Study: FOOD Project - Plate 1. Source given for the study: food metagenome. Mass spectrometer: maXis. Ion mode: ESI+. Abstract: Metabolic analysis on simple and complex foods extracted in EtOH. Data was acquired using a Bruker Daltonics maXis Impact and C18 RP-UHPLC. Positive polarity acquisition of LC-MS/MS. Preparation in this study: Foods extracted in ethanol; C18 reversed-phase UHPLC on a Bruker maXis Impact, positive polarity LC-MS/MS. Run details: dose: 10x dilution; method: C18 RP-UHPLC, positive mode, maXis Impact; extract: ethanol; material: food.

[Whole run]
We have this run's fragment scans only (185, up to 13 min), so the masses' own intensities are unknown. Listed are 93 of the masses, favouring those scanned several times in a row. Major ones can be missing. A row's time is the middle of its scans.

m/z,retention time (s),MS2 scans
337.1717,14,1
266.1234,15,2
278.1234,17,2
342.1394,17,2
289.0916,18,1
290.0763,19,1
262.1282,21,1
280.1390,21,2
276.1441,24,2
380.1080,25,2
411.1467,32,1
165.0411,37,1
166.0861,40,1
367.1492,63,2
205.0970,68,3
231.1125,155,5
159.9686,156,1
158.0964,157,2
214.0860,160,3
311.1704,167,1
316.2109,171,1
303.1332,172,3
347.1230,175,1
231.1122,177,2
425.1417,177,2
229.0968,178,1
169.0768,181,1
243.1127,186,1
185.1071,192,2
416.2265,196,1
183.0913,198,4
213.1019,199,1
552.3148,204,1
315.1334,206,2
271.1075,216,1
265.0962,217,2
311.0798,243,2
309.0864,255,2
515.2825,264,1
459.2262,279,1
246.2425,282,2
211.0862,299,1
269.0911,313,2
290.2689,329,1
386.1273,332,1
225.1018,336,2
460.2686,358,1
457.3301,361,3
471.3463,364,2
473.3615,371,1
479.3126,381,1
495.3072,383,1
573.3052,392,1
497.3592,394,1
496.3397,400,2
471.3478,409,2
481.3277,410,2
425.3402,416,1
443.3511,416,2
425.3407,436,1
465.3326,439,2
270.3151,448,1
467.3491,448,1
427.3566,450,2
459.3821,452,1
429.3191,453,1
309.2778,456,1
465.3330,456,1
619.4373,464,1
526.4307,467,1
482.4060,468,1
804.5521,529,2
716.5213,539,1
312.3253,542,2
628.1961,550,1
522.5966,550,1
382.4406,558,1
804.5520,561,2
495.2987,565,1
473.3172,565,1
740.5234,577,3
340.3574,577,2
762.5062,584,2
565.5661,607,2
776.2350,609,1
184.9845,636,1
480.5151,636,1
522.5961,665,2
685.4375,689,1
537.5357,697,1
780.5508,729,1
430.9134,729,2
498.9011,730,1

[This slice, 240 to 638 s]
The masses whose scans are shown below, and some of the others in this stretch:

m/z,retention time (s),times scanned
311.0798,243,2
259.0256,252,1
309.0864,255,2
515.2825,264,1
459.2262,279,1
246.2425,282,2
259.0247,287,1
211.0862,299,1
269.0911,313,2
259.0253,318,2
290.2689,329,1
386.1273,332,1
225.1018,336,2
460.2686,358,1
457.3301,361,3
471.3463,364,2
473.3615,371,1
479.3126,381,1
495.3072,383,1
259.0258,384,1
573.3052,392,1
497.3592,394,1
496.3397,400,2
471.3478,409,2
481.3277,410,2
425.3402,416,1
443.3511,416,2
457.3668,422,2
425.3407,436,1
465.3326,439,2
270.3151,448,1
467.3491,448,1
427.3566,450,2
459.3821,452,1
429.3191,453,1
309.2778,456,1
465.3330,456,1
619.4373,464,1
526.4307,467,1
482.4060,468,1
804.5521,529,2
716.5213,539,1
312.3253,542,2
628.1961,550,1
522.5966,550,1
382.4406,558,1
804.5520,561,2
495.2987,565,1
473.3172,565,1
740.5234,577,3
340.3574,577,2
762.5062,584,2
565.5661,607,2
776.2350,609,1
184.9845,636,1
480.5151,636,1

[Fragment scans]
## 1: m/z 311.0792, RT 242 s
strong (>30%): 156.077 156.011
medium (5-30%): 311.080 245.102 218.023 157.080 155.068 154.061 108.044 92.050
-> Fragment formulas: 218.023 C6H8N3O4S+, 156.077 C6H10N3O2+, 156.011 C6H6NO2S+, 154.061 C6H8N3O2+, 108.044 C6H6NO+, 92.050 C6H6N+. C12H14N4O4S, seen as [M+H]+. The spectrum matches Sulfadimethoxine, O=S(=O)(Nc1cc(OC)nc(OC)n1)c1ccc(N)cc1 (MSI level 2). Alternative with the same formula: Sulfadoxine (COc1ncnc(NS(=O)(=O)c2ccc(N)cc2)c1OC). Class: Benzenoids / Benzene and substituted derivatives.

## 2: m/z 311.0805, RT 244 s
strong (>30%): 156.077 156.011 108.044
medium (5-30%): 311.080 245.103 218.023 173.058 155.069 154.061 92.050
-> Peaks explained: 156.077 C6H10N3O2+, 156.011 C6H6NO2S+, 108.044 C6H6NO+. Likely Sulfadimethoxine, COc1cc(NS(=O)(=O)c2ccc(N)cc2)nc(OC)n1 (C12H14N4O4S, [M+H]+).
Structure candidates for C12H14N4O4S [M+H]+, most likely first: Sulfadimethoxine, COc1cc(NS(=O)(=O)c2ccc(N)cc2)nc(OC)n1 (79%); sulphamoprine, COc1cc(OC)nc(NS(=O)(=O)c2ccc(N)cc2)n1 (9%); Sulfadoxine, COc1ncnc(NS(=O)(=O)c2ccc(N)cc2)c1OC (5%); not listed (7%)

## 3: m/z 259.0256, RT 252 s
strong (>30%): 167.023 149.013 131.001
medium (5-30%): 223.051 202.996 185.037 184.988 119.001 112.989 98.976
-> Likely metal adduct ion.

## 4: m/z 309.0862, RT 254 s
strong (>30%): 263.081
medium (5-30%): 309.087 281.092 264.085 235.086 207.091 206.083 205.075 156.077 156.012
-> Neutral losses: CO to 281.092, CH2O2 to 263.081. Fragment formulas: 281.092 C16H13N2O3+, 263.081 C16H11N2O2+. Likely Flazin, O=C(O)c1cc2c([nH]c3ccccc32)c(-c2ccc(CO)o2)n1 (C17H12N2O4, [M+H]+). Class: Harmala alkaloids.
Structure candidates for C17H12N2O4 [M+H]+, most likely first: Flazin, O=C(O)c1cc2c([nH]c3ccccc32)c(-c2ccc(CO)o2)n1 (81%); not listed (19%)

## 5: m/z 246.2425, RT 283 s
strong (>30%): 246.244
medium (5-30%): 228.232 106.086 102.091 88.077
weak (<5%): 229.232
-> Ion formula C14H32NO2+; adduct and structure open.

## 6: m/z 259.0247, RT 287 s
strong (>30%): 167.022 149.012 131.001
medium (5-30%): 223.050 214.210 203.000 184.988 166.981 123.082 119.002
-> Likely metal adduct ion.

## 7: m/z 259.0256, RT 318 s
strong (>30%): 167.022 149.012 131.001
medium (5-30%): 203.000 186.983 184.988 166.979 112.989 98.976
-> Likely metal adduct ion.

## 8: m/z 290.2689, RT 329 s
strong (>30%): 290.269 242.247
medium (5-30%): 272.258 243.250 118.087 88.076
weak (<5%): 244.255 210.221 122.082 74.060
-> Fragment formulas: 272.258 C16H34NO2+, 242.247 C15H32NO+, 88.076 C4H10NO+. Best ion formula, uncertain: C16H36NO3+.
Structure candidates for C16H36NO3 [M]+, most likely first: dodecyl-hydroxy-bis(2-hydroxyethyl)azanium, CCCCCCCCCCCC[N+](O)(CCO)CCO (43%); not listed (57%)

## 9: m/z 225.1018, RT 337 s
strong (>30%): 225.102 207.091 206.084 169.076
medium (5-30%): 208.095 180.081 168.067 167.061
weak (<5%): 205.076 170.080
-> Neutral losses: H2O to 207.091. Assigned product ions: 180.081 C13H10N+, 169.076 C11H9N2+. Ion formula C14H13N2O+; adduct and structure open.

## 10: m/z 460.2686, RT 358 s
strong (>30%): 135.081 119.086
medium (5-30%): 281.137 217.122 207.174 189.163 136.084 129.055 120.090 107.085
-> Small ions: 135.081 C9H11O+, 129.055 C6H9O3+, 119.086 C9H11+, 107.085 C8H11+. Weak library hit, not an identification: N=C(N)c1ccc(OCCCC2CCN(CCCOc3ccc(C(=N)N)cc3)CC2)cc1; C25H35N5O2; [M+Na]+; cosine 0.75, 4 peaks.

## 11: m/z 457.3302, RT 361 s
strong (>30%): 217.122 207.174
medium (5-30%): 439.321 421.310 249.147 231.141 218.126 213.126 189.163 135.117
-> Fragment formulas: 217.122 C14H17O2+, 207.174 C14H23O+, 189.163 C14H21+, 135.117 C10H15+. C29H45O4+; most likely C29H44O4 as [M+H]+. No structure assigned.

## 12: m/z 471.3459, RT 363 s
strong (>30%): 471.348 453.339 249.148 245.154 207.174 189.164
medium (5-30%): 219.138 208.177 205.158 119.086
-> Assigned product ions: 245.154 C16H21O2+, 207.174 C14H23O+, 189.164 C14H21+. C30H47O4+; most likely C30H46O4 as [M+H]+. No structure assigned. Class: Prenol lipids.

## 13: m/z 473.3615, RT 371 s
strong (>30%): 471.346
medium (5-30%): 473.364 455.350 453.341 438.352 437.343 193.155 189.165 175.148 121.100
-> Neutral losses: H2O to 455.350. Fragment formulas: 455.350 C30H47O3+, 175.148 C13H19+. Ion formula C30H49O4+; adduct and structure open.

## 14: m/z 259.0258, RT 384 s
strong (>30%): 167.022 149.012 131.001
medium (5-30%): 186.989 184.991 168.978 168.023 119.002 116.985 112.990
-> Likely metal adduct ion.

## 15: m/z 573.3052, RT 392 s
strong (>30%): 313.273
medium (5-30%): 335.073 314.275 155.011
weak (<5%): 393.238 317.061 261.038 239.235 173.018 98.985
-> Peaks explained: 313.273 C19H37O3+, 155.011 C3H8O5P+. Probably LPI 16:0, C25H49O12P, as [M+H]+.

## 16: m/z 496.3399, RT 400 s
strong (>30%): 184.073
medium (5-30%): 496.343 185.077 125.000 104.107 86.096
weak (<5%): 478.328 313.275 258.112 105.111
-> Fragment formulas: 184.073 C5H15NO4P+, 125.000 C2H6O4P+, 104.107 C5H14NO+. Lipid: LPC 16:0 (C24H50NO7P, [M+H]+).

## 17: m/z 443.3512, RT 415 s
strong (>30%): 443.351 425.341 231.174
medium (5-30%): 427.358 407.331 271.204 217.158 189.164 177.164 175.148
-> Assigned ions: 425.341 C29H45O2+, 231.174 C16H23O+. Ion formula C29H47O3+; adduct and structure open.

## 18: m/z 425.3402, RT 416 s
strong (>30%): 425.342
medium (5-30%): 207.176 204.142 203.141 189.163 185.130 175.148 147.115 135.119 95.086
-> Best ion formula, uncertain: C29H45O2+.

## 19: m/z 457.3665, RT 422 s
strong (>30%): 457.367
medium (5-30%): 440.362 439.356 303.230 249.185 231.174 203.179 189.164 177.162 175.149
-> Assigned product ions: 439.356 C30H47O2+, 249.185 C16H25O2+, 189.164 C14H21+, 175.149 C13H19+. C30H49O3+; most likely C30H48O3 as [M+H]+. No structure assigned. Class: Prenol lipids.

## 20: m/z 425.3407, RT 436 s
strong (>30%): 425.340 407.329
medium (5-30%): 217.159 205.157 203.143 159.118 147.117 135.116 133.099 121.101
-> Neutral losses: H2O to 407.329. Best ion formula, uncertain: C29H45O2+. The call may need more than this one scan.

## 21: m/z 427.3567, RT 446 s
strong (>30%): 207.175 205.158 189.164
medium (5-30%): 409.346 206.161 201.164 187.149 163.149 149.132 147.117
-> Assigned product ions: 207.175 C14H23O+, 205.158 C14H21O+, 189.164 C14H21+. Ion formula C29H47O2+; adduct and structure open. Class: Prenol lipids.

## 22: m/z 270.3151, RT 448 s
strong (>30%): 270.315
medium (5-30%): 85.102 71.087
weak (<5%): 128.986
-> Ion formula C18H40N+; adduct and structure open.

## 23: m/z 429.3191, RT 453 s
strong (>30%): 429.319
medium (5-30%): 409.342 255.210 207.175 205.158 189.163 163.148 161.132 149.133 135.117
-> Tentatively Laureth-5, CCCCCCCCCCCCOCCOCCOCCOCCOCCO or a related isomer (C22H46O6, [M+Na]+). Another ion of the same compound would help confirm this.

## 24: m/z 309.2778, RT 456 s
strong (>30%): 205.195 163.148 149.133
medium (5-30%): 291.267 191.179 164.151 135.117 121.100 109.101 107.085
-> Neutral losses: H2O to 291.267. Assigned product ions: 205.195 C15H25+, 191.179 C14H23+, 163.148 C12H19+, 149.133 C11H17+, 135.117 C10H15+, 107.085 C8H11+. [M+H]+ of C20H36O2; best candidate, uncertain: Sclareol, C=CC(C)(O)CCC1C(C)(O)CCC2C(C)(C)CCCC21C. Class: Prenol lipids.
Structure candidates for C20H36O2 [M+H]+, most likely first: Sclareol, C=CC(C)(O)CCC1C(C)(O)CCC2C(C)(C)CCCC21C (57%); CC1(CCO)CCC2C(C)(CCC3C(C)(C)CCCC32C)O1 (4%); CC(O)C1(C)CCC2C(C)(CCC3C(C)(C)CCCC32C)O1 (in silico) (4%); not listed (35%)

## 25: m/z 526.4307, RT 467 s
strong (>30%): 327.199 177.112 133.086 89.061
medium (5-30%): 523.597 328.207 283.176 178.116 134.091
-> Best ion formula, uncertain: C27H60NO8+. The call may need more than this one scan.
Structure candidates for C27H56O8 [M+NH4]+, most likely first: CCCCCCCCCCCCCOCCOCCOCCOCCOCCOCCOCCO (11%); CC(C)CCCCCCCCCCOCCOCCOCCOCCOCCOCCOCCO (9%); not listed (80%)

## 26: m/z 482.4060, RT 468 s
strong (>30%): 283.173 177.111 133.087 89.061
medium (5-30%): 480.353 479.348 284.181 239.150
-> Ion formula C25H56NO7+; adduct and structure open. This scan alone may not settle the call.

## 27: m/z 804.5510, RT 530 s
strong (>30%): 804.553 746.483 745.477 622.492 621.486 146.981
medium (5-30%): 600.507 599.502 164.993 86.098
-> Neutral losses: C3H9N to 745.477. Assigned product ions: 745.477 C41H71NaO8P+, 164.993 C2H7NaO5P+, 146.981 C2H5NaO4P+. C44H80NNaO8P+; most likely C44H80NO8P as [M+Na]+. No structure assigned. Class: Glycerophospholipids.

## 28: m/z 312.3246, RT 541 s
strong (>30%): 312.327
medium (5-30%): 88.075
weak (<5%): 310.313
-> C20H42NO+; most likely C20H41NO as [M+H]+. No structure assigned.
Structure candidates for C20H41NO [M+H]+, most likely first: 4-hexadecylmorpholine, CCCCCCCCCCCCCCCCN1CCOCC1 (20%); not listed (80%)

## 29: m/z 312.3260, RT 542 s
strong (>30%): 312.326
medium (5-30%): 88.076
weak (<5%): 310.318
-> C20H42NO+; most likely C20H41NO as [M+H]+. No structure assigned.
Structure candidates for C20H41NO [M+H]+, most likely first: 4-hexadecylmorpholine, CCCCCCCCCCCCCCCCN1CCOCC1 (34%); not listed (66%)

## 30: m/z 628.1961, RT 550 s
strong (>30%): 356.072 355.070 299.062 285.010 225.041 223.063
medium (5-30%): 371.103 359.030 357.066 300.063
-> Likely siloxane background ion.

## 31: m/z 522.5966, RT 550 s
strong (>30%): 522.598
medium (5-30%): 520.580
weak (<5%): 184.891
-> Ion formula C36H76N+; adduct and structure open.

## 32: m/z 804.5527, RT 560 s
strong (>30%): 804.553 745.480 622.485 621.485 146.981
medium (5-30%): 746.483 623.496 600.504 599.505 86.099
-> Neutral losses: C3H9N to 745.480. Fragments: 745.480 C41H71NaO8P+, 599.505 C39H67O4+, 146.981 C2H5NaO4P+. C44H80NNaO8P+; most likely C44H80NO8P as [M+Na]+. No structure assigned. Class: Glycerophospholipids.

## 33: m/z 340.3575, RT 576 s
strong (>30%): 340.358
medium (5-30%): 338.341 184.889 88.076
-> Ion formula C22H46NO+; adduct and structure open.

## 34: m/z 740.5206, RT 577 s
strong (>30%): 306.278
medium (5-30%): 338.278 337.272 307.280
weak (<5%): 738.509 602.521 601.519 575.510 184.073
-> Assigned product ions: 337.272 C21H37O3+, 306.278 C20H36NO+, 184.073 C5H15NO4P+. Likely LNAPE 18:2/N-18:2, CCCCCC=CCC=CCCCCCCCC(=O)NCCOP(=O)(O)OCC(O)COC(=O)CCCCCCCC=CCC=CCCCCC or a close isomer (C41H74NO8P, [M+H]+). Class: Glycerophospholipids.

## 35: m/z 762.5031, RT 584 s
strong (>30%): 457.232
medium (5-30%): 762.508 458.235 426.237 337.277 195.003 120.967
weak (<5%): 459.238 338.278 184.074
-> Peaks explained: 457.232 C21H39NaO7P+, 426.237 C20H38NNaO5P+, 195.003 C3H9NaO6P+. Tentatively LNAPE 18:2/N-18:2, CCCCCC=CCC=CCCCCCCCC(=O)NCCOP(=O)(O)OCC(O)COC(=O)CCCCCCCC=CCC=CCCCCC or a related isomer (C41H74NO8P, [M+Na]+).

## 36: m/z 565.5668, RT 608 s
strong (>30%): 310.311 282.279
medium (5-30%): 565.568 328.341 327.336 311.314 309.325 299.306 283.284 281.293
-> Fragments: 310.311 C20H40NO+, 282.279 C18H36NO+. Likely N-[2-(hexadecanoylamino)ethyl]octadecanamide, CCCCCCCCCCCCCCCCCC(=O)NCCNC(=O)CCCCCCCCCCCCCCC or a close isomer (C36H72N2O2, [M+H]+). Class: Fatty Acyls.

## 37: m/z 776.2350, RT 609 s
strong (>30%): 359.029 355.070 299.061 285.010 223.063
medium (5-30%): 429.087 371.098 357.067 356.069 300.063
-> Likely siloxane background ion.

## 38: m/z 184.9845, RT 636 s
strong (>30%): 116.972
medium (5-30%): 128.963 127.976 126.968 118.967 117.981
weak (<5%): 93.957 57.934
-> Likely inorganic or metal-containing ion.

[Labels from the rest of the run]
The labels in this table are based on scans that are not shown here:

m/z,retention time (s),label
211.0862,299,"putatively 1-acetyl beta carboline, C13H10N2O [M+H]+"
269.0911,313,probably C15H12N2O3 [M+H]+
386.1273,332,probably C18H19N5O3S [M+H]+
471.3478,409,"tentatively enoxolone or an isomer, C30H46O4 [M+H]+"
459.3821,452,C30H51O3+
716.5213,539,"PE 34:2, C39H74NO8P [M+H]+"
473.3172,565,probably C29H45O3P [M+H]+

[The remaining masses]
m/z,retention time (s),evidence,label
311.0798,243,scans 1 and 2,"putatively Sulfadimethoxine or an isomer, C12H14N4O4S [M+H]+, often an added standard"
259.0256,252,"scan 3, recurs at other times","probably a metal adduct ion (perhaps background, or a peak's tail)"
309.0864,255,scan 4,"likely Flazin, C17H12N2O4 [M+H]+"
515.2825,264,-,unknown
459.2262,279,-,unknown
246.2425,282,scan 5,C14H32NO2+
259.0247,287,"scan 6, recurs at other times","probably a metal adduct ion (perhaps background, or a peak's tail)"
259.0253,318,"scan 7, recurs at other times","probably a metal adduct ion (perhaps background, or a peak's tail)"
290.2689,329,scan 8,tentatively C16H36NO3+
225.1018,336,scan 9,C14H13N2O+
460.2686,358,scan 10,unknown
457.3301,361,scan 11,probably C29H44O4 [M+H]+
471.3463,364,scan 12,probably C30H46O4 [M+H]+
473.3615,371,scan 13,probably C30H49O4+
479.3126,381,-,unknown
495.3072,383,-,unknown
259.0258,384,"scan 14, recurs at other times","probably a metal adduct ion (perhaps background, or a peak's tail)"
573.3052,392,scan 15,"likely LPI 16:0, C25H49O12P [M+H]+"
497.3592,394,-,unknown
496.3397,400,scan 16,"LPC 16:0, C24H50NO7P [M+H]+"
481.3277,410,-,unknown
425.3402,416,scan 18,tentatively C29H45O2+
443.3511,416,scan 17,C29H47O3+
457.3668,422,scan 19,probably C30H48O3 [M+H]+
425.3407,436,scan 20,tentatively C29H45O2+
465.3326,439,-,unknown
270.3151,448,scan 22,probably C18H40N+
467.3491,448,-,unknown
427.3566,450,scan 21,C29H47O2+
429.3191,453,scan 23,"tentatively Laureth-5 or an isomer, C22H46O6 [M+Na]+, usually a lab contaminant"
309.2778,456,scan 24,"tentatively Sclareol, C20H36O2 [M+H]+"
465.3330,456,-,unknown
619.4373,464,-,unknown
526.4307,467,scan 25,tentatively C27H60NO8+
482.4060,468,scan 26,probably C25H56NO7+
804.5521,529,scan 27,probably C44H80NO8P [M+Na]+
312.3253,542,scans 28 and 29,probably C20H41NO [M+H]+
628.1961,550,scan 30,probably a siloxane background ion
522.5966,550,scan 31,probably C36H76N+
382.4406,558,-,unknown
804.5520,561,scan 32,probably C44H80NO8P [M+Na]+
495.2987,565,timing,probably [M+Na]+ of the molecule that gives 473.3172 (C29H45O3P)
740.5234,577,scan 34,"likely LNAPE 18:2/N-18:2 or an isomer, C41H74NO8P [M+H]+"
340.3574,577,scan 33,probably C22H46NO+
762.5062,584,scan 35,"tentatively LNAPE 18:2/N-18:2 or an isomer, C41H74NO8P [M+Na]+"
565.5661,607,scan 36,"likely N-[2-(hexadecanoylamino)ethyl]octadecanamide or an isomer, C36H72N2O2 [M+H]+, usually a lab contaminant"
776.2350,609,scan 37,probably a siloxane background ion
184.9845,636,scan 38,probably an inorganic or metal-containing ion
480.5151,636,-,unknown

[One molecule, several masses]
- At 565 s, 2 masses probably come from one molecule, C29H45O3P: 473.3172 [M+H]+ and 495.2987 [M+Na]+.